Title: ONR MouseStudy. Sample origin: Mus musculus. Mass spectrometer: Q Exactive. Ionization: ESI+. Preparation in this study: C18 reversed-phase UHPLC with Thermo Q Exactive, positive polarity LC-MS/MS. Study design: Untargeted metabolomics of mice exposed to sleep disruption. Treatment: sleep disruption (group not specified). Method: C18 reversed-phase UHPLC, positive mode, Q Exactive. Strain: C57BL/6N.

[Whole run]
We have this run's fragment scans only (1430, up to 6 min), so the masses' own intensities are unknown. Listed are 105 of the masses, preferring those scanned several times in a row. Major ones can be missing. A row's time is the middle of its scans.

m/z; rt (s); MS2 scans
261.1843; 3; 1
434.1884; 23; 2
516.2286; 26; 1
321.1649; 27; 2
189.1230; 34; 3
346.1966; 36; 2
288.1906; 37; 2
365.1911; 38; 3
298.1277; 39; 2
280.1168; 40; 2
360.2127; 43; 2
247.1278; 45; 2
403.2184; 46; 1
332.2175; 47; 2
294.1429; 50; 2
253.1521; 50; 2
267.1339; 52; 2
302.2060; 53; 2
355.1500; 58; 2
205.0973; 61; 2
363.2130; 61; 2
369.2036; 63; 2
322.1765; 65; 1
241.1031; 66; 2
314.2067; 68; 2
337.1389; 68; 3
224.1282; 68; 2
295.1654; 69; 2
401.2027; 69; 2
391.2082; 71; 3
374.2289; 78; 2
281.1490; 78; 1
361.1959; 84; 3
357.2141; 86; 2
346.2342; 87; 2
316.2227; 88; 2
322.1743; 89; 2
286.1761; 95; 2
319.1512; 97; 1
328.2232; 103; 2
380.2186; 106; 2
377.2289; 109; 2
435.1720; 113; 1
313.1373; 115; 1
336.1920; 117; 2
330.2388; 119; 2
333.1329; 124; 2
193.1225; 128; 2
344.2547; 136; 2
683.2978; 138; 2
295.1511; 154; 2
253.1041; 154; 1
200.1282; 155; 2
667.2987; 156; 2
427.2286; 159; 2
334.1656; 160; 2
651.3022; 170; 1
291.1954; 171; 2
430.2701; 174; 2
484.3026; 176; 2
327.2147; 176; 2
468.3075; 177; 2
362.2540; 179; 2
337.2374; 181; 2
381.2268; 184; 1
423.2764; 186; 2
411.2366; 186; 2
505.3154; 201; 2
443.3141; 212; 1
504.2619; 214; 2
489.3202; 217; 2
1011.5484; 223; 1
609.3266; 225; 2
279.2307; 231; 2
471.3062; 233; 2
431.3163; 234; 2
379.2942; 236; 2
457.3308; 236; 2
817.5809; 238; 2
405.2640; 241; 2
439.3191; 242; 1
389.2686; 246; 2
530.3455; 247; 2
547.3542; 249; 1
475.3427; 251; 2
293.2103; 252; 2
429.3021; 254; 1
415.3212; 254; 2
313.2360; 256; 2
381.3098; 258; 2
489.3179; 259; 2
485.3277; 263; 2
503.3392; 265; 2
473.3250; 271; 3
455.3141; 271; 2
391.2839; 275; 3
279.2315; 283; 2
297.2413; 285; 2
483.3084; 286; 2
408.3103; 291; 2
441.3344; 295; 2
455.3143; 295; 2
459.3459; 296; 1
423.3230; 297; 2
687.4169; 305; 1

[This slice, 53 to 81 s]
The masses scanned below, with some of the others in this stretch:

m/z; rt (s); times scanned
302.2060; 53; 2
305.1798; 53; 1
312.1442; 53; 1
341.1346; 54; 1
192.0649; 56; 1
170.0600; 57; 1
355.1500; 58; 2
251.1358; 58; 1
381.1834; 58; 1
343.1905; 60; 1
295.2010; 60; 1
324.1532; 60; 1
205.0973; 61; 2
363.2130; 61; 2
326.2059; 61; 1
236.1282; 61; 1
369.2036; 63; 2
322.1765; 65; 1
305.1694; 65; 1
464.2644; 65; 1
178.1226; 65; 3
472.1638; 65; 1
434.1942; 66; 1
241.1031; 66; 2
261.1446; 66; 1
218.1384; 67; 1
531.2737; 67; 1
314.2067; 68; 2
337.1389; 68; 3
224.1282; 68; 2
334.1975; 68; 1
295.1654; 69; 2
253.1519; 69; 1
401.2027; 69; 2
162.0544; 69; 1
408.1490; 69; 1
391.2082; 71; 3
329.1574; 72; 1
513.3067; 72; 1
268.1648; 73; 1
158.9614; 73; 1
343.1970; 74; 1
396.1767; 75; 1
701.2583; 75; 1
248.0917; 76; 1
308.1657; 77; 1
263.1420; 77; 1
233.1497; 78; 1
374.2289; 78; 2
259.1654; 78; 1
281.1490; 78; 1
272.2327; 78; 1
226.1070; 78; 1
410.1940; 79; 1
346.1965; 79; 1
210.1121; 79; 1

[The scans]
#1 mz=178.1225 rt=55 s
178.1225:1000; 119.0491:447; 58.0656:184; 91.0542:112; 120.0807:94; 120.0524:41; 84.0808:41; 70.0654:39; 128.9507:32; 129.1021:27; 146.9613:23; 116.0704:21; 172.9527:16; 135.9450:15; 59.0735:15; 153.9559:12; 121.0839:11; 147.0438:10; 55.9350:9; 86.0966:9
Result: Composition C11H16NO+; not identified further. Estimated probability 1.00.
Chance of each structure for C11H16NO [M]+: trimethyl(phenacyl)azanium, C[N+](C)(C)CC(=O)c1ccccc1, p=42% | something else, p=58%
Peak formulas, by exact mass: m/z 178.1225 C11H16NO+ precursor | m/z 120.0807 C8H10N+ (loss of C3H6O) | m/z 119.0491 C8H7O+ (loss of C3H9N) | m/z 91.0542 C7H7+ (loss of C4H9NO) | m/z 84.0808 C5H10N+ (loss of C6H6O) | m/z 70.0654 C4H8N+ | m/z 58.0656 C3H8N+

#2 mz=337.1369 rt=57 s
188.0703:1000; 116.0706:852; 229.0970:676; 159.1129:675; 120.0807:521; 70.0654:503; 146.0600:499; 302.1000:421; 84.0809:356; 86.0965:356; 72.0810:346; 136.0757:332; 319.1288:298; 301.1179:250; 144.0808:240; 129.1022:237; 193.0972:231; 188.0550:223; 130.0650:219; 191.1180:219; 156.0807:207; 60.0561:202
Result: C16H21N2O6+; most likely C16H20N2O6 as [M+H]+. No structure assigned. Estimated probability 0.90.
Peak formulas, by exact mass: m/z 319.1288 C16H19N2O5+ (loss of H2O) | m/z 301.1179 C16H17N2O4+ (loss of 2 H2O) | m/z 229.0970 C13H13N2O2+ | m/z 193.0972 C10H13N2O2+ | m/z 191.1180 C11H15N2O+ | m/z 188.0703 C11H10NO2+ | m/z 188.0550 C7H10NO5+ | m/z 159.1129 C7H15N2O2+ | m/z 156.0807 C11H10N+ | m/z 146.0600 C9H8NO+ | m/z 144.0808 C10H10N+ | m/z 136.0757 C8H10NO+ | m/z 130.0650 C9H8N+ | m/z 129.1022 C6H13N2O+ | m/z 120.0807 C8H10N+ | m/z 116.0706 C5H10NO2+ | m/z 86.0965 C5H12N+ | m/z 84.0809 C5H10N+ | m/z 72.0810 C4H10N+ | m/z 70.0654 C4H8N+

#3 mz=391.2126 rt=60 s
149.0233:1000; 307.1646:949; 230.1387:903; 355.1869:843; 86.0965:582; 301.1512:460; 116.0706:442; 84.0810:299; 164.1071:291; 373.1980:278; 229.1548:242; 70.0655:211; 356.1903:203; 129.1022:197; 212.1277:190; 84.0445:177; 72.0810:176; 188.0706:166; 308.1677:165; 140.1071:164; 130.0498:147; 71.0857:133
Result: Fragments with one fitting formula: 130.0498 C5H8NO3+, 116.0706 C5H10NO2+, 86.0965 C5H12N+, 84.0810 C5H10N+, 84.0445 C4H6NO+, 72.0810 C4H10N+, 71.0857 C5H11+, 70.0655 C4H8N+. Commonly read as 86.0965 (leucine or isoleucine immonium), 84.0810 (lysine or pipecolate immonium), 84.0445 (glutamate or glutamine fragment), though other structures fit.

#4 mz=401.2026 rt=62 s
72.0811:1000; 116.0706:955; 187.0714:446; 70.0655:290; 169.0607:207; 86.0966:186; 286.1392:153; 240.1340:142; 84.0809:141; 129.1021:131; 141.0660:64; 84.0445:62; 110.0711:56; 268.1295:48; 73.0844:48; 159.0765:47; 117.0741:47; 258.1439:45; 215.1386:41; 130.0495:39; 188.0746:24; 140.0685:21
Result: C17H29N4O7+; most likely C17H28N4O7 as [M+H]+. No structure assigned. Estimated probability 0.94.
Chance of each structure for C17H28N4O7 [M+H]+: CC(C)C(NC(=O)CNC(=O)C(N)CCC(=O)O)C(=O)N1CCCC1C(=O)O (in silico), p=16% | something else, p=84%
Peak formulas, by exact mass: m/z 286.1392 C12H20N3O5+ | m/z 268.1295 C12H18N3O4+ | m/z 258.1439 C11H20N3O4+ | m/z 240.1340 C11H18N3O3+ | m/z 215.1386 C10H19N2O3+ | m/z 187.0714 C7H11N2O4+ | m/z 169.0607 C7H9N2O3+ | m/z 159.0765 C6H11N2O3+ | m/z 141.0660 C6H9N2O2+ | m/z 129.1021 C6H13N2O+ | m/z 116.0706 C5H10NO2+ | m/z 110.0711 C5H8N3+ | m/z 86.0966 C5H12N+ | m/z 84.0809 C5H10N+ | m/z 84.0445 C4H6NO+ | m/z 72.0811 C4H10N+ | m/z 70.0655 C4H8N+

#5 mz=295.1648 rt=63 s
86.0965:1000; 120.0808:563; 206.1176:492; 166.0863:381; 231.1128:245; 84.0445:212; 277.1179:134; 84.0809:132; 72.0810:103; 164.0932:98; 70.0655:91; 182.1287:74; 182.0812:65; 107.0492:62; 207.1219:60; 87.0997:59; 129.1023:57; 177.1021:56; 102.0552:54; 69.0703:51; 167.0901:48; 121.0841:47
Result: Composition C15H23N2O4+; not identified further. Estimated probability 0.99. Class: Carboxylic acids and derivatives. Possibly formed in the source.
Peak formulas, by exact mass: m/z 231.1128 C13H15N2O2+ | m/z 206.1176 C12H16NO2+ (loss of C3H7NO2) | m/z 182.0812 C9H12NO3+ | m/z 177.1021 C10H13N2O+ | m/z 166.0863 C9H12NO2+ | m/z 129.1023 C6H13N2O+ | m/z 120.0808 C8H10N+ | m/z 107.0492 C7H7O+ | m/z 102.0552 C4H8NO2+ | m/z 86.0965 C5H12N+ | m/z 84.0809 C5H10N+ | m/z 84.0445 C4H6NO+ | m/z 72.0810 C4H10N+ | m/z 70.0655 C4H8N+ | m/z 69.0703 C5H9+

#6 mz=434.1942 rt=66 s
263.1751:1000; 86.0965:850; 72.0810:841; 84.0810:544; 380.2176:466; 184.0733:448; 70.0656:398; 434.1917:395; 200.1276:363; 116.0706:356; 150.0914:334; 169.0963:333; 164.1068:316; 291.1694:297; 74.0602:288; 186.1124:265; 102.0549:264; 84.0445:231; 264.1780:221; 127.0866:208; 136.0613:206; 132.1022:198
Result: Formula candidates: C18H32N3O7S+, score 0.09. Fragments with one fitting formula: 132.1022 C6H14NO2+, 116.0706 C5H10NO2+, 102.0549 C4H8NO2+, 86.0965 C5H12N+, 84.0810 C5H10N+, 84.0445 C4H6NO+, 74.0602 C3H8NO+, 72.0810 C4H10N+, 70.0656 C4H8N+. Commonly read as 84.0810 (lysine or pipecolate immonium), 84.0445 (glutamate or glutamine fragment), 70.0656 (proline immonium), though other structures fit.

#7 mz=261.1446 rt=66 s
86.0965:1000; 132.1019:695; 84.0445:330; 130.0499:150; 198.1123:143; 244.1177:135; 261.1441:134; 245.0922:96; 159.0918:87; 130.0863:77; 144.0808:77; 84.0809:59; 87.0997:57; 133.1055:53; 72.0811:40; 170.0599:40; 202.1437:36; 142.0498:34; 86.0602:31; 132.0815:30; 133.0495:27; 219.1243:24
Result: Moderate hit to gamma-Glutamylleucine, CC(C)CC(NC(=O)CCC(N)C(=O)O)C(=O)O; C11H20N2O5 as [M+H]+. The formula is firmer than the structure.
Peak formulas, by exact mass: m/z 261.1441 C11H21N2O5+ precursor | m/z 244.1177 C11H18NO5+ (loss of NH3) | m/z 198.1123 C10H16NO3+ (loss of CH5NO2) | m/z 142.0498 C6H8NO3+ | m/z 132.1019 C6H14NO2+ | m/z 130.0499 C5H8NO3+ | m/z 86.0965 C5H12N+ | m/z 86.0602 C4H8NO+ | m/z 84.0445 C4H6NO+

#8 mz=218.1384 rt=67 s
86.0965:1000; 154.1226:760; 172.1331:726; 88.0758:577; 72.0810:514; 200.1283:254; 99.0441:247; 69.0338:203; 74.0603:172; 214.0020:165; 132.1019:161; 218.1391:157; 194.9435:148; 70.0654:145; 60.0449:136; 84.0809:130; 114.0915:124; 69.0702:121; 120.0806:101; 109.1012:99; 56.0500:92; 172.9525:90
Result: Composition C10H20NO4+; not identified further. Estimated probability 1.00. Class: Carboxylic acids and derivatives.
Peak formulas, by exact mass: m/z 218.1391 C10H20NO4+ precursor | m/z 200.1283 C10H18NO3+ (loss of H2O) | m/z 172.1331 C9H18NO2+ (loss of CH2O2) | m/z 154.1226 C9H16NO+ (loss of CH2O2 + H2O) | m/z 132.1019 C6H14NO2+ (loss of C4H6O2) | m/z 120.0806 C8H10N+ | m/z 114.0915 C6H12NO+ | m/z 109.1012 C8H13+ | m/z 99.0441 C5H7O2+ | m/z 88.0758 C4H10NO+ | m/z 86.0965 C5H12N+ | m/z 84.0809 C5H10N+ | m/z 74.0603 C3H8NO+ | m/z 72.0810 C4H10N+ | m/z 70.0654 C4H8N+ | m/z 69.0702 C5H9+ | m/z 69.0338 C4H5O+ | m/z 60.0449 C2H6NO+ | m/z 56.0500 C3H6N+

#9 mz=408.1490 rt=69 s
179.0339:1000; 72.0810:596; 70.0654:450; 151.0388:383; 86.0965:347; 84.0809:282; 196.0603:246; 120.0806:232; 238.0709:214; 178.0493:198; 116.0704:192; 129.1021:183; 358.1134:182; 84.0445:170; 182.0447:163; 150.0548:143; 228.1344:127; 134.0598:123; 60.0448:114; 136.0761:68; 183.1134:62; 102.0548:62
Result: C16H26NO11+; most likely C16H25NO11 as [M+H]+. No structure assigned. Estimated probability 0.92. Class: Organooxygen compounds.
Chance of each structure for C16H25NO11 [M+H]+: COC1(C(=O)O)CC(O)C(NC(C)=O)C(C(OC(C)=O)C(O)COC(C)=O)O1 (in silico), p=6% | COC1(C(=O)O)CC(OC(C)=O)C(NC(C)=O)C(C(O)C(O)COC(C)=O)O1, p=3% | COC(COC(C)=O)C(OC(C)=O)C1OC(O)(C(=O)O)CC(O)C1NC(C)=O (in silico), p=3% | something else, p=88%
Peak formulas, by exact mass: m/z 358.1134 C15H20NO9+ | m/z 196.0603 C9H10NO4+ | m/z 182.0447 C8H8NO4+ | m/z 179.0339 C9H7O4+ | m/z 178.0493 C9H8NO3+ | m/z 151.0388 C8H7O3+ | m/z 150.0548 C8H8NO2+ | m/z 136.0761 C8H10NO+ | m/z 134.0598 C8H8NO+ | m/z 120.0806 C8H10N+ | m/z 116.0704 C5H10NO2+ | m/z 102.0548 C4H8NO2+ | m/z 86.0965 C5H12N+ | m/z 84.0809 C5H10N+ | m/z 84.0445 C4H6NO+ | m/z 72.0810 C4H10N+ | m/z 70.0654 C4H8N+ | m/z 60.0448 C2H6NO+

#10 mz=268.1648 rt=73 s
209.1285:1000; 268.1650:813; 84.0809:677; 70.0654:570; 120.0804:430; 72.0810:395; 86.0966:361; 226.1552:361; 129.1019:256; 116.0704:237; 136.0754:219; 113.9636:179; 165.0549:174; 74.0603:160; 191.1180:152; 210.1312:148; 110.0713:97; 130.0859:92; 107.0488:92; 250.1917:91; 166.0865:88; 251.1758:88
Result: Ion formula probably C13H22N3O3+. Estimated probability 0.74.
Peak formulas, by exact mass: m/z 268.1650 C13H22N3O3+ precursor | m/z 226.1552 C11H20N3O2+ (loss of C2H2O) | m/z 209.1285 C11H17N2O2+ (loss of C2H5NO) | m/z 191.1180 C11H15N2O+ (loss of C2H7NO2) | m/z 166.0865 C9H12NO2+ | m/z 165.0549 C9H9O3+ | m/z 136.0754 C8H10NO+ | m/z 130.0859 C6H12NO2+ | m/z 129.1019 C6H13N2O+ | m/z 120.0804 C8H10N+ | m/z 116.0704 C5H10NO2+ | m/z 110.0713 C5H8N3+ | m/z 107.0488 C7H7O+ | m/z 86.0966 C5H12N+ | m/z 84.0809 C5H10N+ | m/z 74.0603 C3H8NO+ | m/z 72.0810 C4H10N+ | m/z 70.0654 C4H8N+

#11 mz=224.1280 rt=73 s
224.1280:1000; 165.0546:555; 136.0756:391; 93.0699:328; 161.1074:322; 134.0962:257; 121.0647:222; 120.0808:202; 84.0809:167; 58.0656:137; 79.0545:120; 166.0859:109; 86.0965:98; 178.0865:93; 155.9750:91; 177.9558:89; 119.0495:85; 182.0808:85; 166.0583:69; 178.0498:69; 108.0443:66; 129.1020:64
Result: Composition C12H18NO3+; not identified further. Estimated probability 0.99.
Peak formulas, by exact mass: m/z 224.1280 C12H18NO3+ precursor | m/z 182.0808 C9H12NO3+ (loss of C3H6) | m/z 178.0865 C10H12NO2+ (loss of C2H6O) | m/z 166.0859 C9H12NO2+ (loss of C3H6O) | m/z 165.0546 C9H9O3+ (loss of C3H9N) | m/z 136.0756 C8H10NO+ (loss of C4H8O2) | m/z 134.0962 C9H12N+ (loss of C3H6O3) | m/z 121.0647 C8H9O+ | m/z 120.0808 C8H10N+ | m/z 119.0495 C8H7O+ | m/z 108.0443 C6H6NO+ | m/z 93.0699 C7H9+ | m/z 86.0965 C5H12N+ | m/z 84.0809 C5H10N+ | m/z 79.0545 C6H7+ | m/z 58.0656 C3H8N+

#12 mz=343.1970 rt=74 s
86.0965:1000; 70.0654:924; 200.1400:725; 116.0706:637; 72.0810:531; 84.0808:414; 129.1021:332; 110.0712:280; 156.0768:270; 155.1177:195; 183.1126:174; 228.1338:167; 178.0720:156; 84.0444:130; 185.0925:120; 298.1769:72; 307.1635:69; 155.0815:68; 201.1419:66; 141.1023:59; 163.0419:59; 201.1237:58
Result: C15H27N4O5+; most likely C15H26N4O5 as [M+H]+. No structure assigned. Estimated probability 0.96. Class: Carboxylic acids and derivatives.
Chance of each structure for C15H26N4O5 [M+H]+: Asn-Ile-Pro, CCC(C)C(NC(=O)C(N)CC(N)=O)C(=O)N1CCCC1C(=O)O, p=11% | Asn-Leu-Pro, CC(C)CC(NC(=O)C(N)CC(N)=O)C(=O)N1CCCC1C(=O)O, p=6% | something else, p=83%
Peak formulas, by exact mass: m/z 298.1769 C14H24N3O4+ (loss of CH3NO) | m/z 228.1338 C10H18N3O3+ | m/z 201.1237 C9H17N2O3+ | m/z 200.1400 C9H18N3O2+ | m/z 185.0925 C8H13N2O3+ | m/z 183.1126 C9H15N2O2+ | m/z 178.0720 C6H12NO5+ | m/z 156.0768 C6H10N3O2+ | m/z 155.1177 C8H15N2O+ | m/z 155.0815 C7H11N2O2+ | m/z 141.1023 C7H13N2O+ | m/z 129.1021 C6H13N2O+ | m/z 116.0706 C5H10NO2+ | m/z 110.0712 C5H8N3+ | m/z 86.0965 C5H12N+ | m/z 84.0808 C5H10N+ | m/z 84.0444 C4H6NO+ | m/z 72.0810 C4H10N+ | m/z 70.0654 C4H8N+

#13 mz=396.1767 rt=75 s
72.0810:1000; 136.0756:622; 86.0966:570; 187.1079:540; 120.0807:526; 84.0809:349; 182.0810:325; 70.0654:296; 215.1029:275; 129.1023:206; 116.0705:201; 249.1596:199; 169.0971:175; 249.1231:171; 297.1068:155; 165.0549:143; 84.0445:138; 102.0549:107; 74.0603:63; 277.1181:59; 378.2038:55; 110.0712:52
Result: C18H26N3O7+; most likely C18H25N3O7 as [M+H]+. No structure assigned. Estimated probability 0.98. Class: Polypeptides.
Chance of each structure for C18H25N3O7 [M+H]+: Val-Asp-Tyr, CC(C)C(N)C(=O)NC(CC(=O)O)C(=O)NC(Cc1ccc(O)cc1)C(=O)O, p=49% | something else, p=51%
Peak formulas, by exact mass: m/z 297.1068 C13H17N2O6+ (loss of C5H9NO) | m/z 277.1181 C14H17N2O4+ | m/z 249.1596 C14H21N2O2+ | m/z 249.1231 C13H17N2O3+ | m/z 215.1029 C9H15N2O4+ | m/z 187.1079 C8H15N2O3+ | m/z 182.0810 C9H12NO3+ | m/z 169.0971 C8H13N2O2+ | m/z 165.0549 C9H9O3+ | m/z 136.0756 C8H10NO+ | m/z 129.1023 C6H13N2O+ | m/z 120.0807 C8H10N+ | m/z 116.0705 C5H10NO2+ | m/z 110.0712 C5H8N3+ | m/z 102.0549 C4H8NO2+ | m/z 86.0966 C5H12N+ | m/z 84.0809 C5H10N+ | m/z 84.0445 C4H6NO+ | m/z 74.0603 C3H8NO+ | m/z 72.0810 C4H10N+ | m/z 70.0654 C4H8N+

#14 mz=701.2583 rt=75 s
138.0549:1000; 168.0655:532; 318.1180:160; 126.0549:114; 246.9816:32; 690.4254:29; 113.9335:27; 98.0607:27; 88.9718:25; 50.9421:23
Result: Composition C27H45N2O19+; not identified further. Estimated probability 0.99. Class: Organooxygen compounds.
Peak formulas, by exact mass: m/z 318.1180 C13H20NO8+ | m/z 168.0655 C8H10NO3+ | m/z 138.0549 C7H8NO2+ | m/z 126.0549 C6H8NO2+

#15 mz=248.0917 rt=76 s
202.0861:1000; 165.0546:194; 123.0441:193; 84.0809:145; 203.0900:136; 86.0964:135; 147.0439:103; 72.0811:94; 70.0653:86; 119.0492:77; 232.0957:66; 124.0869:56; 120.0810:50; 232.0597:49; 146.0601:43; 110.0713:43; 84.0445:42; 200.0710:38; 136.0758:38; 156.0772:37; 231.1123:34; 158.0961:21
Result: C13H14NO4+; most likely C13H13NO4 as [M+H]+. No structure assigned. Estimated probability 0.84.
Chance of each structure for C13H13NO4 [M+H]+: 2-(but-2-ynoylamino)-3-(4-hydroxyphenyl)propanoic acid, CC#CC(=O)NC(Cc1ccc(O)cc1)C(=O)O, p=40% | something else, p=60%
Peak formulas, by exact mass: m/z 232.0597 C12H10NO4+ (loss of CH4) | m/z 202.0861 C12H12NO2+ (loss of CH2O2) | m/z 165.0546 C9H9O3+ (loss of C4H5NO) | m/z 147.0439 C9H7O2+ | m/z 146.0601 C9H8NO+ | m/z 123.0441 C7H7O2+ | m/z 120.0810 C8H10N+ | m/z 119.0492 C8H7O+ | m/z 84.0809 C5H10N+ | m/z 84.0445 C4H6NO+ | m/z 70.0653 C4H8N+

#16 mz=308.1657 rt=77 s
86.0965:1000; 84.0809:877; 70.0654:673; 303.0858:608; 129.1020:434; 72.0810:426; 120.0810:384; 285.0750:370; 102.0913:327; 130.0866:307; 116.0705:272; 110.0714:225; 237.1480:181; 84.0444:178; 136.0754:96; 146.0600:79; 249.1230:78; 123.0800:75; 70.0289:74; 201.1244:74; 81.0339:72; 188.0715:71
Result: Formula candidates: C20H22NO2+, score 0.10. Fragments with one fitting formula: 130.0866 C6H12NO2+, 120.0810 C8H10N+, 116.0705 C5H10NO2+, 86.0965 C5H12N+, 84.0809 C5H10N+, 84.0444 C4H6NO+, 81.0339 C5H5O+, 72.0810 C4H10N+, 70.0654 C4H8N+, 70.0289 C3H4NO+. Commonly read as 120.0810 (phenylalanine immonium), 86.0965 (leucine or isoleucine immonium), 84.0809 (lysine or pipecolate immonium), though other structures fit.

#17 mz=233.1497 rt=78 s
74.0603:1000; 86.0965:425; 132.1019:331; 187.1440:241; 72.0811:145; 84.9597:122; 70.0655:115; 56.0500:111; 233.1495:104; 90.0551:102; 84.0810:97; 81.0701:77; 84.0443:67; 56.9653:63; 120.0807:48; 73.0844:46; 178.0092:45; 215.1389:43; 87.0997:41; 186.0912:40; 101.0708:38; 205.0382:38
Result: Composition C10H21N2O4+; not identified further. Estimated probability 1.00. Class: Carboxylic acids and derivatives.
Peak formulas, by exact mass: m/z 233.1495 C10H21N2O4+ precursor | m/z 215.1389 C10H19N2O3+ (loss of H2O) | m/z 187.1440 C9H19N2O2+ (loss of CH2O2) | m/z 132.1019 C6H14NO2+ | m/z 120.0807 C8H10N+ | m/z 90.0551 C3H8NO2+ | m/z 86.0965 C5H12N+ | m/z 84.0810 C5H10N+ | m/z 84.0443 C4H6NO+ | m/z 81.0701 C6H9+ | m/z 74.0603 C3H8NO+ | m/z 72.0811 C4H10N+ | m/z 70.0655 C4H8N+ | m/z 56.0500 C3H6N+

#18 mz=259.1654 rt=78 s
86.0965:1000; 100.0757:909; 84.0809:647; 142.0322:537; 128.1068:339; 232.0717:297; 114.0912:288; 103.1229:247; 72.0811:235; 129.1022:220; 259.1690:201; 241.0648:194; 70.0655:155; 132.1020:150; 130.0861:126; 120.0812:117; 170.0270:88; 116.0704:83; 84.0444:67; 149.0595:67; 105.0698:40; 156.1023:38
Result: C12H23N2O4+; most likely C12H22N2O4 as [M+H]+. No structure assigned. Estimated probability 0.91.
Peak formulas, by exact mass: m/z 149.0595 C9H9O2+ | m/z 132.1020 C6H14NO2+ | m/z 130.0861 C6H12NO2+ | m/z 129.1022 C6H13N2O+ | m/z 128.1068 C7H14NO+ | m/z 120.0812 C8H10N+ | m/z 116.0704 C5H10NO2+ | m/z 114.0912 C6H12NO+ | m/z 105.0698 C8H9+ | m/z 103.1229 C5H15N2+ | m/z 100.0757 C5H10NO+ | m/z 86.0965 C5H12N+ | m/z 84.0809 C5H10N+ | m/z 84.0444 C4H6NO+ | m/z 72.0811 C4H10N+ | m/z 70.0655 C4H8N+

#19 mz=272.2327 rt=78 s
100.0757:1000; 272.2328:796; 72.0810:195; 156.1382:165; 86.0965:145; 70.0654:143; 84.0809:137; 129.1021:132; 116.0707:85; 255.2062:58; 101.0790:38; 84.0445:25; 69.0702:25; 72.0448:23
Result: C14H30N3O2+; most likely C14H29N3O2 as [M+H]+. No structure assigned. Estimated probability 0.91.
Peak formulas, by exact mass: m/z 272.2328 C14H30N3O2+ precursor | m/z 255.2062 C14H27N2O2+ (loss of NH3) | m/z 156.1382 C9H18NO+ | m/z 129.1021 C6H13N2O+ | m/z 116.0707 C5H10NO2+ | m/z 100.0757 C5H10NO+ | m/z 86.0965 C5H12N+ | m/z 84.0809 C5H10N+ | m/z 72.0810 C4H10N+ | m/z 70.0654 C4H8N+

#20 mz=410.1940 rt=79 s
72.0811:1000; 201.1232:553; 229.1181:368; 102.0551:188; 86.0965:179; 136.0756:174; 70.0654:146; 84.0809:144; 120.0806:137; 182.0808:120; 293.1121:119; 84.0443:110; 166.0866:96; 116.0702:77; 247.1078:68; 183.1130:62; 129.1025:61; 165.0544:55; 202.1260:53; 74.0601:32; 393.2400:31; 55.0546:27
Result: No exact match. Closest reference: Glu-Val-Phe, CC(C)C(NC(=O)C(N)CCC(=O)O)C(=O)NC(Cc1ccccc1)C(=O)O ([M+H]+ 394.1973), shifted by +15.9949 (+O). Likely C19H27N3O7, observed as [M+H]+. The formula is firmer than the structure.
Peak formulas, by exact mass: m/z 229.1181 C10H17N2O4+ | m/z 201.1232 C9H17N2O3+ | m/z 183.1130 C9H15N2O2+ | m/z 182.0808 C9H12NO3+ | m/z 166.0866 C9H12NO2+ | m/z 165.0544 C9H9O3+ | m/z 136.0756 C8H10NO+ | m/z 129.1025 C6H13N2O+ | m/z 120.0806 C8H10N+ | m/z 116.0702 C5H10NO2+ | m/z 102.0551 C4H8NO2+ | m/z 86.0965 C5H12N+ | m/z 84.0809 C5H10N+ | m/z 84.0443 C4H6NO+ | m/z 74.0601 C3H8NO+ | m/z 72.0811 C4H10N+ | m/z 70.0654 C4H8N+ | m/z 55.0546 C4H7+

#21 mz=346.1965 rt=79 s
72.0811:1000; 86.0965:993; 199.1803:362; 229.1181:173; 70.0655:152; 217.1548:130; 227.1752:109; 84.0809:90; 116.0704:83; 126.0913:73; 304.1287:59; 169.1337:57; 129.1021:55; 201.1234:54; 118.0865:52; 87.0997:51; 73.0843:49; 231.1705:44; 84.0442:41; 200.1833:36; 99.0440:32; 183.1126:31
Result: C15H28N3O6+; most likely C15H27N3O6 as [M+H]+. No structure assigned. Estimated probability 0.98.
Peak formulas, by exact mass: m/z 231.1705 C11H23N2O3+ | m/z 229.1181 C10H17N2O4+ | m/z 227.1752 C12H23N2O2+ | m/z 217.1548 C10H21N2O3+ | m/z 201.1234 C9H17N2O3+ | m/z 199.1803 C11H23N2O+ | m/z 169.1337 C9H17N2O+ | m/z 129.1021 C6H13N2O+ | m/z 126.0913 C7H12NO+ | m/z 118.0865 C5H12NO2+ | m/z 116.0704 C5H10NO2+ | m/z 86.0965 C5H12N+ | m/z 84.0809 C5H10N+ | m/z 84.0442 C4H6NO+ | m/z 72.0811 C4H10N+ | m/z 70.0655 C4H8N+

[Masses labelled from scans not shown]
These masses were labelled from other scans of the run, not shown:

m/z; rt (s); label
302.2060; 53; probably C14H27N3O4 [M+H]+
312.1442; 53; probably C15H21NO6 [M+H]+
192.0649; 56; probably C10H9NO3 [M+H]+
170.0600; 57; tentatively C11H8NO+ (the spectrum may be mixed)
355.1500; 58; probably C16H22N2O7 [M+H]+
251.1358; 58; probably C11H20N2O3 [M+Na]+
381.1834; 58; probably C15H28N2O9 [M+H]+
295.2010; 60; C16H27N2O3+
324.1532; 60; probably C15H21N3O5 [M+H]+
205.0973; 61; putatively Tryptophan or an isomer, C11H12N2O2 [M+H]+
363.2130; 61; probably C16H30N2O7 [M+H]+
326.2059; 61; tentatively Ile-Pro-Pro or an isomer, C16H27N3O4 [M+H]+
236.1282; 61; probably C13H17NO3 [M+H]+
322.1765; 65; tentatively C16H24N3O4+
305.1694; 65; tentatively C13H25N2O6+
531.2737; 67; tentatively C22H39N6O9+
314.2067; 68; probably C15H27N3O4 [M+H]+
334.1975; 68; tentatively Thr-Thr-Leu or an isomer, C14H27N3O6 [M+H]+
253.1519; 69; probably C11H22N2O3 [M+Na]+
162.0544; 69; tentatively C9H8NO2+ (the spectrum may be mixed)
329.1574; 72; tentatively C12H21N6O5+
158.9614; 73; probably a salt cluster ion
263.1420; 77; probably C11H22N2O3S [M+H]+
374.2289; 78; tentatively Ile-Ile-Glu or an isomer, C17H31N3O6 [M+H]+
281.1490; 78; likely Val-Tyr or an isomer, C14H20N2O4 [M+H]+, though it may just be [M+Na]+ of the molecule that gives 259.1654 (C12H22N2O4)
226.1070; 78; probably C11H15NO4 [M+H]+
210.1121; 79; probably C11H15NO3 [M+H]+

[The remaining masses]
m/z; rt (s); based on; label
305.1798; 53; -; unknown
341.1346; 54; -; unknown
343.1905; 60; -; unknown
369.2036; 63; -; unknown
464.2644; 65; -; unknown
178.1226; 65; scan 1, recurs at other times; C11H16NO+ (perhaps background, or a peak's tail)
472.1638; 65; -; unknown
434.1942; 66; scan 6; unknown
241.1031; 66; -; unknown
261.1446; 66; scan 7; tentatively gamma-Glutamylleucine or an isomer, C11H20N2O5 [M+H]+
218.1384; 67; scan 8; C10H20NO4+
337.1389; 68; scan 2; probably C16H20N2O6 [M+H]+
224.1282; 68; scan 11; C12H18NO3+
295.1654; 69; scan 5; C15H23N2O4+
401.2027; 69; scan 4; probably C17H28N4O7 [M+H]+
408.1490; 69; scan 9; probably C16H25NO11 [M+H]+
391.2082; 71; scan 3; unknown
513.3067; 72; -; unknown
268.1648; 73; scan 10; tentatively C13H22N3O3+
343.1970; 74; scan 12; probably C15H26N4O5 [M+H]+
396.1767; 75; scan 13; probably C18H25N3O7 [M+H]+
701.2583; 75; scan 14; C27H45N2O19+
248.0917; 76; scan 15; probably C13H13NO4 [M+H]+
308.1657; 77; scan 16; unknown
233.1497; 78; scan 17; C10H21N2O4+
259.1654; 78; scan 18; probably C12H22N2O4 [M+H]+
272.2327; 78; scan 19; probably C14H29N3O2 [M+H]+
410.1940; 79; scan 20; probably C19H27N3O7 [M+H]+
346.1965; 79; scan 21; probably C15H27N3O6 [M+H]+